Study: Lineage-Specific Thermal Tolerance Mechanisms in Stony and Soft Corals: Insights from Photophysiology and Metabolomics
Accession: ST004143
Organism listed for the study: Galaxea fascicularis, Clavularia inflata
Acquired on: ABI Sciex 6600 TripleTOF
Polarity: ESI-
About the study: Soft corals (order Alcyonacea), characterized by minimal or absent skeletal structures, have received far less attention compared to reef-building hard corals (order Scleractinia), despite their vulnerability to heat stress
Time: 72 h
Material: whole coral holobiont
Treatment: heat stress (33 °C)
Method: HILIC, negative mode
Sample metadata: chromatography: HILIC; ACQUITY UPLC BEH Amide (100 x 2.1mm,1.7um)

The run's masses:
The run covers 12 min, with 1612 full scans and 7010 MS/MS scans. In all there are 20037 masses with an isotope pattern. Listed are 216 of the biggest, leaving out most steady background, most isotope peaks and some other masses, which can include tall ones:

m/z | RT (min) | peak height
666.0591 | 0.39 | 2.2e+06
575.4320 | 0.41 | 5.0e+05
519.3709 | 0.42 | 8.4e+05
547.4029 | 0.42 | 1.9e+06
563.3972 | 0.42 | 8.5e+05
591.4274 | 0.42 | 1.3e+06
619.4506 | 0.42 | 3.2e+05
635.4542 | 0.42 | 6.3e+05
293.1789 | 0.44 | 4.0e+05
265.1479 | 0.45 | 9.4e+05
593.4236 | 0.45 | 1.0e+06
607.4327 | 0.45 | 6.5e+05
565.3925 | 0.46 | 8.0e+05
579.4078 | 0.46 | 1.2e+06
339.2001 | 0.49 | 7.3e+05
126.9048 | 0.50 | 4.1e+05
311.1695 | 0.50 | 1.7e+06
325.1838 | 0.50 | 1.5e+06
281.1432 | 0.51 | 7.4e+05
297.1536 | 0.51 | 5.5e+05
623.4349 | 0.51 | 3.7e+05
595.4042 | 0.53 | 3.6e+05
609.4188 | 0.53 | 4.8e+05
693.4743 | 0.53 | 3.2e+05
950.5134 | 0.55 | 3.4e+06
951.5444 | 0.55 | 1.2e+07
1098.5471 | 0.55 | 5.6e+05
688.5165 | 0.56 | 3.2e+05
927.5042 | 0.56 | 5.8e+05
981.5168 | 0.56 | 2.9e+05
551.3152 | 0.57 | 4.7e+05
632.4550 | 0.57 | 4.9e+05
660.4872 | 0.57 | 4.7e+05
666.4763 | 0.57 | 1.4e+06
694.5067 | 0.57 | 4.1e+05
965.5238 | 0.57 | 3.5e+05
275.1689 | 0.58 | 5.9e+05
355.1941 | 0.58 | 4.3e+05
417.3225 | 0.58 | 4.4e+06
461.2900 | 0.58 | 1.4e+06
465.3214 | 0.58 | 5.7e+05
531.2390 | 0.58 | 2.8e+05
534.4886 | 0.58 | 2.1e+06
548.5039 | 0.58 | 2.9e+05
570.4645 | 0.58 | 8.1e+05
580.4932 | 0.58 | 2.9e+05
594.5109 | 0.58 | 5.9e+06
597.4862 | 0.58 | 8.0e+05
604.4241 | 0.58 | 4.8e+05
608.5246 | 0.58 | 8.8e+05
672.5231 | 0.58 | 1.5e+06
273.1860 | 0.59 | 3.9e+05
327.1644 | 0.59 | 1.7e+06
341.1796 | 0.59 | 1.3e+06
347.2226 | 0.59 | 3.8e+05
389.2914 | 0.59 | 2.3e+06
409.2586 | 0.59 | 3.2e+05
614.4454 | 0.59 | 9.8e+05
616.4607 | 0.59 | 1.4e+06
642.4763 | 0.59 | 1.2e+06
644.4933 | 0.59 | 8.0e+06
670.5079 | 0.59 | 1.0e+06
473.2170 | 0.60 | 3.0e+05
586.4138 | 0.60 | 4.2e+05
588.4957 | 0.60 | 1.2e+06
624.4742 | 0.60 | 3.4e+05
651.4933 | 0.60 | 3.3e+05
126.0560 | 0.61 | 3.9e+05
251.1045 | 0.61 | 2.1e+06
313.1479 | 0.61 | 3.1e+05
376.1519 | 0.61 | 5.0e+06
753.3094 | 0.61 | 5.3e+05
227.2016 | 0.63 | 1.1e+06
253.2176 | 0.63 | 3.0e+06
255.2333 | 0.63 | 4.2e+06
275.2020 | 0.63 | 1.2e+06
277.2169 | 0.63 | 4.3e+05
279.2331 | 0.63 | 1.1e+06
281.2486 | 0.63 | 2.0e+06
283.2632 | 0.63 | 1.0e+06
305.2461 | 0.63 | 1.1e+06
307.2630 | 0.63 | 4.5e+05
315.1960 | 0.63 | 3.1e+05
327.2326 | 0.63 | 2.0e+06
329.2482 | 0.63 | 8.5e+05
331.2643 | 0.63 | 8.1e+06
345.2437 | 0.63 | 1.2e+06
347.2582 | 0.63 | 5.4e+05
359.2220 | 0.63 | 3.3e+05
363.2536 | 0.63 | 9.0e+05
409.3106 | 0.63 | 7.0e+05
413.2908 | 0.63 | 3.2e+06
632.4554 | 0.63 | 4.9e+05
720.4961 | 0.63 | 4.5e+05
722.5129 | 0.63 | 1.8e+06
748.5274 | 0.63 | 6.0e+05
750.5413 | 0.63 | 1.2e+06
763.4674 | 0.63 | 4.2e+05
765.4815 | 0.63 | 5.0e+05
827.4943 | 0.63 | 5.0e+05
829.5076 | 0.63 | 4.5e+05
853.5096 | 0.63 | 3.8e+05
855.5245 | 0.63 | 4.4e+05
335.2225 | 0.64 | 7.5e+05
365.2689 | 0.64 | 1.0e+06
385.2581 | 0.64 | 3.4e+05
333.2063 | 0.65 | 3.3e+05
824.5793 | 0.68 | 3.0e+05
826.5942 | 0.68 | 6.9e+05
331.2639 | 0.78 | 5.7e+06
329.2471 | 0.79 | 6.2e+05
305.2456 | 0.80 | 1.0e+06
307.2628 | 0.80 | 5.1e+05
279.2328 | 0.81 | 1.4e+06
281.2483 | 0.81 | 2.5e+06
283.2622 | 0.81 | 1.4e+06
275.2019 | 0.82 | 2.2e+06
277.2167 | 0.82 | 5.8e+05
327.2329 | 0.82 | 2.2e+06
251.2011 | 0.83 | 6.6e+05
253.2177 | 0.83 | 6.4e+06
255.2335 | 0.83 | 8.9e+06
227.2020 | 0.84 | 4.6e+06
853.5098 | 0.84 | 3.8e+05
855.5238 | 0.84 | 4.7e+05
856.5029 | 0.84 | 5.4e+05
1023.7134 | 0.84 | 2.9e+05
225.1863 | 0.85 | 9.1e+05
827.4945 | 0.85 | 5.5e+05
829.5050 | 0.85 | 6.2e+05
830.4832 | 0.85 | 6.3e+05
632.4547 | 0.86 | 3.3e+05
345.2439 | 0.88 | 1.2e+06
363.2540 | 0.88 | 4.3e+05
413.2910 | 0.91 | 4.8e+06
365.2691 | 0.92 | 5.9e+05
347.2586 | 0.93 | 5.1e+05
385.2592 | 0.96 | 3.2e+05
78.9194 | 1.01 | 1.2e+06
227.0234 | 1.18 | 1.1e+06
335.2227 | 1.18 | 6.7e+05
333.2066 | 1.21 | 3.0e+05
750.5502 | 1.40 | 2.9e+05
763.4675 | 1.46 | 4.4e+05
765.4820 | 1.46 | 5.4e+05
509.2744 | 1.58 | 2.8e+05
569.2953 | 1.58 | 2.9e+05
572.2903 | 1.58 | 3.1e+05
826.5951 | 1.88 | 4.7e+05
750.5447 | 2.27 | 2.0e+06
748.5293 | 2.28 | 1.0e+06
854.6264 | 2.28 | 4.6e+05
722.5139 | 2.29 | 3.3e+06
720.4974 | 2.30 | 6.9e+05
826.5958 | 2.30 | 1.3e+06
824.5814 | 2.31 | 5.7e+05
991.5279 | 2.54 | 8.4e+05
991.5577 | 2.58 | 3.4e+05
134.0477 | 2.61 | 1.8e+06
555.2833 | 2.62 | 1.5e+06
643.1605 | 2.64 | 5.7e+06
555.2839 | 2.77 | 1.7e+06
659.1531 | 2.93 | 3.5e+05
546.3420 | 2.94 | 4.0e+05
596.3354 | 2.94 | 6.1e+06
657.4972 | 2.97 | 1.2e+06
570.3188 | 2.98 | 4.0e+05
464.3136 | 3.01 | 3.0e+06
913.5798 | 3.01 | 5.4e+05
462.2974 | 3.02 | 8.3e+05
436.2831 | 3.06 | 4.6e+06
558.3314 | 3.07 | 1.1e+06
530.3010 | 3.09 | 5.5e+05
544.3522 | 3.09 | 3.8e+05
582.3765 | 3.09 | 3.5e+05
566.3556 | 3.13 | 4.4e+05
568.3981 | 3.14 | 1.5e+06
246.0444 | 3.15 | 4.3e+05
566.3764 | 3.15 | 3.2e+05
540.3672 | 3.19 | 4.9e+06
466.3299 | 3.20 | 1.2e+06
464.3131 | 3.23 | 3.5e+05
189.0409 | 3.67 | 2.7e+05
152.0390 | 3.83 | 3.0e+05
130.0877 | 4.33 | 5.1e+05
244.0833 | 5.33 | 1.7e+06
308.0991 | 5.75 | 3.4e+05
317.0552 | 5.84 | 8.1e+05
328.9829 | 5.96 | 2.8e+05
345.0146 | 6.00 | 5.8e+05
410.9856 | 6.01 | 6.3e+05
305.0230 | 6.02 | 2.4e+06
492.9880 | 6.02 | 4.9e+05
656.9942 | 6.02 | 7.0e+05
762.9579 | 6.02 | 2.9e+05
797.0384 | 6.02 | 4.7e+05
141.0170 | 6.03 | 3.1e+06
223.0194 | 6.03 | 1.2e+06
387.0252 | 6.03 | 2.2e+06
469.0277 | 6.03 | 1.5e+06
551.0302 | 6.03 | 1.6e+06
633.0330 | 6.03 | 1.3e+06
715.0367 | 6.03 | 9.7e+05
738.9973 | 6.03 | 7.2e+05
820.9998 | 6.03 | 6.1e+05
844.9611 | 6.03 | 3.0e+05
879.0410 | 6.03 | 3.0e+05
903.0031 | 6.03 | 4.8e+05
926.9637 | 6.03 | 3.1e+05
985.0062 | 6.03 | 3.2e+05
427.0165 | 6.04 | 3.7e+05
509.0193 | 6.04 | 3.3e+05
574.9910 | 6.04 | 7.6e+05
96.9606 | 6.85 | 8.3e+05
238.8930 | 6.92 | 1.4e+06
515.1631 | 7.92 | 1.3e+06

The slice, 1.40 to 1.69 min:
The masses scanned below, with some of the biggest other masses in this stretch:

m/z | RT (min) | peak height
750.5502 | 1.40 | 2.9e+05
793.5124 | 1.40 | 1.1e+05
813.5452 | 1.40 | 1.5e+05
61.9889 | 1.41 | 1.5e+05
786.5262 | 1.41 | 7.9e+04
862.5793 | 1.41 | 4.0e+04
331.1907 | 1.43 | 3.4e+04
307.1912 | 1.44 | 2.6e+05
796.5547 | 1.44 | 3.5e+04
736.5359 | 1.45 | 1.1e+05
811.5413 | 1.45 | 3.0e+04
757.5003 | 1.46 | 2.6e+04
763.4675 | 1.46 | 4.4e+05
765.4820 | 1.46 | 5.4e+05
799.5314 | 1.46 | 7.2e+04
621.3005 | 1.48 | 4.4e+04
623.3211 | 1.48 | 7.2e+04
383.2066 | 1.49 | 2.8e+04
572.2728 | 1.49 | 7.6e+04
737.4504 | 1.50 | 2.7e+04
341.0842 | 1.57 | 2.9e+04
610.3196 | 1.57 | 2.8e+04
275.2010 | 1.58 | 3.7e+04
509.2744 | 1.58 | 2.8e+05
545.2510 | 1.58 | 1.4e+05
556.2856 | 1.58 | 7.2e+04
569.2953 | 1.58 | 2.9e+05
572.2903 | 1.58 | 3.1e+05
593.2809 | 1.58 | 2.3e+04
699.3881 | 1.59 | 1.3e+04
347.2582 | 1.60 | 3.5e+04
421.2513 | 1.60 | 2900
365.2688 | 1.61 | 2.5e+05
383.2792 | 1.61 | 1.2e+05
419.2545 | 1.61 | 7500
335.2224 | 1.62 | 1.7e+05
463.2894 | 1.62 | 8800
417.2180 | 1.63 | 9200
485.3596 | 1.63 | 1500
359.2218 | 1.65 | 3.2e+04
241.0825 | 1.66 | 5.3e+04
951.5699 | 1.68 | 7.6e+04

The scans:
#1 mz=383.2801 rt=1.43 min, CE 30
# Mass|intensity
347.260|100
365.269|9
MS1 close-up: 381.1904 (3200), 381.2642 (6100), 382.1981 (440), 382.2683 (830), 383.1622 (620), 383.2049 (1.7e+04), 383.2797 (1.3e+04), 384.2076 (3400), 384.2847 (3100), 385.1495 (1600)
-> Ion C22H39O5-, likely [M-H]- of C22H40O5; structure open. Class: Fatty Acyls.
Candidates for C22H40O5 [M-H]-, with the chance of each: 0.09 CCCCC(C)(O)CC=CC1C(O)CC(=O)C1CCCCCCC(O)CO | 0.03 CCCCC(C)CC(O)CCC1C(O)CC(=O)C1CCCCCCC(=O)O (in silico) | 0.88 none of these

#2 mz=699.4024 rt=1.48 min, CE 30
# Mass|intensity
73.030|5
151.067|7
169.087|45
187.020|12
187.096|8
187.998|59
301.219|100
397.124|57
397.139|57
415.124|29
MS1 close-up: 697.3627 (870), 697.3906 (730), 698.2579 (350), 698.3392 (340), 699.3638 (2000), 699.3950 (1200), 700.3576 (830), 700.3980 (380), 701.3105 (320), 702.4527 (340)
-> No annotation.

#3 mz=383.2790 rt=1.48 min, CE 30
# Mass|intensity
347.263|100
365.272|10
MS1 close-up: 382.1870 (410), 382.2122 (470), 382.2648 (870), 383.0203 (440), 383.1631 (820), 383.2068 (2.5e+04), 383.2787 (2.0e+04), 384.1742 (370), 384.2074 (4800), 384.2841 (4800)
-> Ion formula C22H39O5-; adduct and structure open. This scan alone may not settle the call. The spectrum may be mixed.

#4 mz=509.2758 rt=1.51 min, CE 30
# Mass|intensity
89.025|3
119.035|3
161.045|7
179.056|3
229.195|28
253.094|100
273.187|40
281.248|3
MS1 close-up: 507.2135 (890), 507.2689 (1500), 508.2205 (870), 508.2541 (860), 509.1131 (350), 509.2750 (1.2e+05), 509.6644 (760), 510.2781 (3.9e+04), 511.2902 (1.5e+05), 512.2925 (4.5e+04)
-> Likely the lipid MGMG 18:5 (C27H42O9, [M-H]-).

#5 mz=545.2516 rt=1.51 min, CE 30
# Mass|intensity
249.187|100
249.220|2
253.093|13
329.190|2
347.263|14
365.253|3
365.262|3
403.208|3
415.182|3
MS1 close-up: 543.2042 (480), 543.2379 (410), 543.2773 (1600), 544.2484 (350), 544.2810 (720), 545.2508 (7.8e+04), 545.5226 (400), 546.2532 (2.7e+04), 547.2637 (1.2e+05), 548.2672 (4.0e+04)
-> Comes out with scan 4, and together they fit one molecule, C27H42O9, as [M-H]- there and [M+Cl]- here. Likely the lipid MGMG 18:5 (C27H42O9, [M+Cl]-). Another ion of the same compound would help confirm this.

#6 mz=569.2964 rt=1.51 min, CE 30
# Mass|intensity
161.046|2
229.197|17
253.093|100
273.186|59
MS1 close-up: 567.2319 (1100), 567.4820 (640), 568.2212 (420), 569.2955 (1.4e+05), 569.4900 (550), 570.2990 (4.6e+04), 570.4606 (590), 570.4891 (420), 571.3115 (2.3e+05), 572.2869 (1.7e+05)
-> Comes out with scan 4, and together they fit one molecule, C27H42O9, as [M-H]- there and [M+CH3COO]- here. A weak lead: MGMG 18:5, C27H42O9, [M+CH3COO]-.

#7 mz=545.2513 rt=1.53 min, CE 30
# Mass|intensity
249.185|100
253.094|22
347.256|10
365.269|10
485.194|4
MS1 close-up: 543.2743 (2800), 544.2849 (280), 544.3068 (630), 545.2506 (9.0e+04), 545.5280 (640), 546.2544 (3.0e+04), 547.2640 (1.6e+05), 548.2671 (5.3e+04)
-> Comes out with scan 4, and the two masses fit one molecule, C27H42O9, as [M-H]- there and [M+Cl]- here. Likely the lipid MGMG 18:5 (C27H42O9, [M+Cl]-). Another ion of the same compound would help confirm this.

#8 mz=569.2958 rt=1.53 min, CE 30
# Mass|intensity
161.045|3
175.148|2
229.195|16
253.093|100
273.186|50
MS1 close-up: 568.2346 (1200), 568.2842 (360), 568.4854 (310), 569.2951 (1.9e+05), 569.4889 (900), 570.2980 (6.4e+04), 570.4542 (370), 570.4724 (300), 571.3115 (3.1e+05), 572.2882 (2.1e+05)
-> Elutes with scan 4, and the two masses fit one molecule, C27H42O9, as [M-H]- there and [M+CH3COO]- here. A weak lead: MGMG 18:5, C27H42O9, [M+CH3COO]-.

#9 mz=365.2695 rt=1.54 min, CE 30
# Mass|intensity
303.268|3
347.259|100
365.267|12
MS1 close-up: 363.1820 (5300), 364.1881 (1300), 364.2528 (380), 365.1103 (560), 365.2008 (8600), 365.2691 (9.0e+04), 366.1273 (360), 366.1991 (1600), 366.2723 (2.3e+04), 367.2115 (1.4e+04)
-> Elutes with scan 1, and the two masses fit one molecule, C22H40O5, as [M-H]- there and [M-H-H2O]- here. The ion is then C22H37O4-.

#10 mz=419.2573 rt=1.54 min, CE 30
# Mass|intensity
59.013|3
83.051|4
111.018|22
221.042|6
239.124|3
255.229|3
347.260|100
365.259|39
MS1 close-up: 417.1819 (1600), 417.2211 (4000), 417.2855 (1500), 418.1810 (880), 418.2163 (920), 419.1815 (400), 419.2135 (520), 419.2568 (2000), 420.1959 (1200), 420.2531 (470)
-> Comes out with scan 1, and together they fit one molecule, C22H40O5, as [M-H]- there and [M+Cl]- here. The ion is then C22H40ClO5-.

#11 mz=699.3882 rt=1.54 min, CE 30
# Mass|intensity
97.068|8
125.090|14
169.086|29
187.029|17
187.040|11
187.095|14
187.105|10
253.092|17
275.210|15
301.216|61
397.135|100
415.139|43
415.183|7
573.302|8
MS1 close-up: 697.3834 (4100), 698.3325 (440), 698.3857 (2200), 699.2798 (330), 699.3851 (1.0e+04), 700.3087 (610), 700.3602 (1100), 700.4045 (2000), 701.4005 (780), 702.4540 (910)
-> No confident match or formula.

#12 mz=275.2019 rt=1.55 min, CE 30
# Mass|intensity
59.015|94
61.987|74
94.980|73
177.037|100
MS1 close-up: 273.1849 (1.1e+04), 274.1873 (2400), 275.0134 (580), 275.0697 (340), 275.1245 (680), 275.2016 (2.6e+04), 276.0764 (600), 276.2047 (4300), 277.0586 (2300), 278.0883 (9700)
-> Ion formula probably C18H27O2-. This scan alone may not settle the call. Much of the strong signal is not assigned to this ion.

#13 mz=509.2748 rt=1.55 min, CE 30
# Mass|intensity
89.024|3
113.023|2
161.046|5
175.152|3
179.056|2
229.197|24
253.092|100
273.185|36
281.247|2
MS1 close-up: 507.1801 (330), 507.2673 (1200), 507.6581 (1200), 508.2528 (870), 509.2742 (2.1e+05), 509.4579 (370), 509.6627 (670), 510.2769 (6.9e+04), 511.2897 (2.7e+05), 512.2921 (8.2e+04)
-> Likely the lipid MGMG 18:5 (C27H42O9, [M-H]-).

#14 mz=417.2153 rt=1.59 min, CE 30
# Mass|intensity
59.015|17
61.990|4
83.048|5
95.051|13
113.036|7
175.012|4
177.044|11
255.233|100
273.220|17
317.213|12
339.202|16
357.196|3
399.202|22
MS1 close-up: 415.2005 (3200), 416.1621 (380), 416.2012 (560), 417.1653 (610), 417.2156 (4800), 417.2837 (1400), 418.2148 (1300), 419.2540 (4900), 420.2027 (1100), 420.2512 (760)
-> By mass alone: 95.051 C6H7O-, 59.015 C2H3O2-.

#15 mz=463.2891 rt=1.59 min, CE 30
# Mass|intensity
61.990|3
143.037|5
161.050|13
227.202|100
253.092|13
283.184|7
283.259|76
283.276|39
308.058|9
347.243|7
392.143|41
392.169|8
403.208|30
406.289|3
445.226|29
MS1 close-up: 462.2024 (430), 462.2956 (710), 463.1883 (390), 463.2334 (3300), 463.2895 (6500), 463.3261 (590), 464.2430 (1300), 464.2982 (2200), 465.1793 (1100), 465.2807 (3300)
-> Ion formula probably C23H43O9-. Much of the strong signal is not assigned to this ion.

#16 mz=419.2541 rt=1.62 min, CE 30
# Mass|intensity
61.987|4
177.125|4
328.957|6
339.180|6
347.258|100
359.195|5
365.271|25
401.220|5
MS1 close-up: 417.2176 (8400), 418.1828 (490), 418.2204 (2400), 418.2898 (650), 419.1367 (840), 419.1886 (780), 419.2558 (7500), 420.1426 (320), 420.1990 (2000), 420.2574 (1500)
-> Elutes with scan 1, and together they fit one molecule, C22H40O5, as [M-H]- there and [M+Cl]- here. The ion is then C22H40ClO5-.

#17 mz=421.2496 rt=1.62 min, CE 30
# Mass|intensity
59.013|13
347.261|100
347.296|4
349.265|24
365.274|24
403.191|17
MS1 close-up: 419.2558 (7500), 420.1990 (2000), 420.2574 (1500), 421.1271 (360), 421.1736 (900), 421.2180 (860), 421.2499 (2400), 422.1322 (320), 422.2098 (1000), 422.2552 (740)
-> By mass alone: 59.013 C2H3O2-. Ranked ion formulas (unconfirmed): C26H33N2O3- 0.21. The spectrum may be mixed.

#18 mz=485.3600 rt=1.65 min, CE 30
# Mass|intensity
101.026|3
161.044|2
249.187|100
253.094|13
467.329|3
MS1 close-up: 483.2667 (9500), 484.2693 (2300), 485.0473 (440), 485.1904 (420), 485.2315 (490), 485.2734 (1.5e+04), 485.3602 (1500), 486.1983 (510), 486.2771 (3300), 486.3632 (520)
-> Ranked ion formulas (unconfirmed): C26H49N2O6- 0.09. The spectrum may be mixed.

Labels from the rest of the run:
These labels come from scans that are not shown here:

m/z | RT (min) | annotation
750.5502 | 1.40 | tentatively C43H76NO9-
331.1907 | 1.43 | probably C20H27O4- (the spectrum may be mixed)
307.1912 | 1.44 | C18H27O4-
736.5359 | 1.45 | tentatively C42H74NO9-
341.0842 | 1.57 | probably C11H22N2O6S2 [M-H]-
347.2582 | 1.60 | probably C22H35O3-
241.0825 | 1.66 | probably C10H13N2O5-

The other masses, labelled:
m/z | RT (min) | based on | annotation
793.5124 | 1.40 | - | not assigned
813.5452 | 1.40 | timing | probably [M+NO3]- of the molecule that gives 750.5502 (tentatively C43H77NO9)
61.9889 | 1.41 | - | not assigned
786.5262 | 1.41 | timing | probably [M+Cl]- of the molecule that gives 750.5502 (tentatively C43H77NO9)
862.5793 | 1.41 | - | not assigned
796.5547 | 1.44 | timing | probably [M+HCOO]- of the molecule that gives 750.5502 (tentatively C43H77NO9)
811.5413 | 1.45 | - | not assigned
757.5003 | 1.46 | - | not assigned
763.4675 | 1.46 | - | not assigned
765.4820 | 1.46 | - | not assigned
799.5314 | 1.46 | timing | probably [M+NO3]- of the molecule that gives 736.5359 (tentatively C42H75NO9)
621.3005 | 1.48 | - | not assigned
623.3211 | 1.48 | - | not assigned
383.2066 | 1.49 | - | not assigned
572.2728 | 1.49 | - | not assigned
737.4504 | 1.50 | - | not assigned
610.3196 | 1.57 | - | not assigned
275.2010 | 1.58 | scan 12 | tentatively C18H27O2- (the spectrum may be mixed)
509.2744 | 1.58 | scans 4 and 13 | likely MGMG 18:5, C27H42O9 [M-H]-
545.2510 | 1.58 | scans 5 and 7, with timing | probably [M+Cl]- of the molecule that gives 509.2744 (likely MGMG 18:5)
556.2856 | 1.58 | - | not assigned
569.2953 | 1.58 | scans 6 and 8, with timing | probably [M+CH3COO]- of the molecule that gives 509.2744 (likely MGMG 18:5)
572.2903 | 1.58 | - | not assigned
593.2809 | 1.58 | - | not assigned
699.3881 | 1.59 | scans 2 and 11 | not assigned
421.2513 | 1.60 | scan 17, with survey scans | probably an isotope peak of 419.2545
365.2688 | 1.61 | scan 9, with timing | probably [M-H-H2O]- of the molecule that gives 383.2792 (C22H40O5)
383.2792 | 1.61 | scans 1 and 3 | probably C22H40O5 [M-H]-
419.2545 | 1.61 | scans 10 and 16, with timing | probably [M+Cl]- of the molecule that gives 383.2792 (C22H40O5)
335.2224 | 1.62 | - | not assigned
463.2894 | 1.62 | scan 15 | tentatively C23H43O9- (the spectrum may be mixed)
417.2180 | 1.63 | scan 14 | not assigned
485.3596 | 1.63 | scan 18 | not assigned
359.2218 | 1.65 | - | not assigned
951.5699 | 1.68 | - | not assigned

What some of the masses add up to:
- At 1.40 min, 4 masses probably come from one molecule, C43H77NO9: 750.5502 [M-H]-, 796.5547 [M+HCOO]-, 786.5262 [M+Cl]- and 813.5452 [M+NO3]-.
- At 1.45 min, 2 masses probably come from one molecule, C42H75NO9: 736.5359 [M-H]- and 799.5314 [M+NO3]-.
- At 1.58 min, 3 masses probably come from one molecule, likely MGMG 18:5 (C27H42O9): 509.2744 [M-H]-, 569.2953 [M+CH3COO]- and 545.2510 [M+Cl]-.
- At 1.61 min, 3 masses probably come from one molecule, C22H40O5: 383.2792 [M-H]-, 419.2545 [M+Cl]- and 365.2688 [M-H-H2O]-.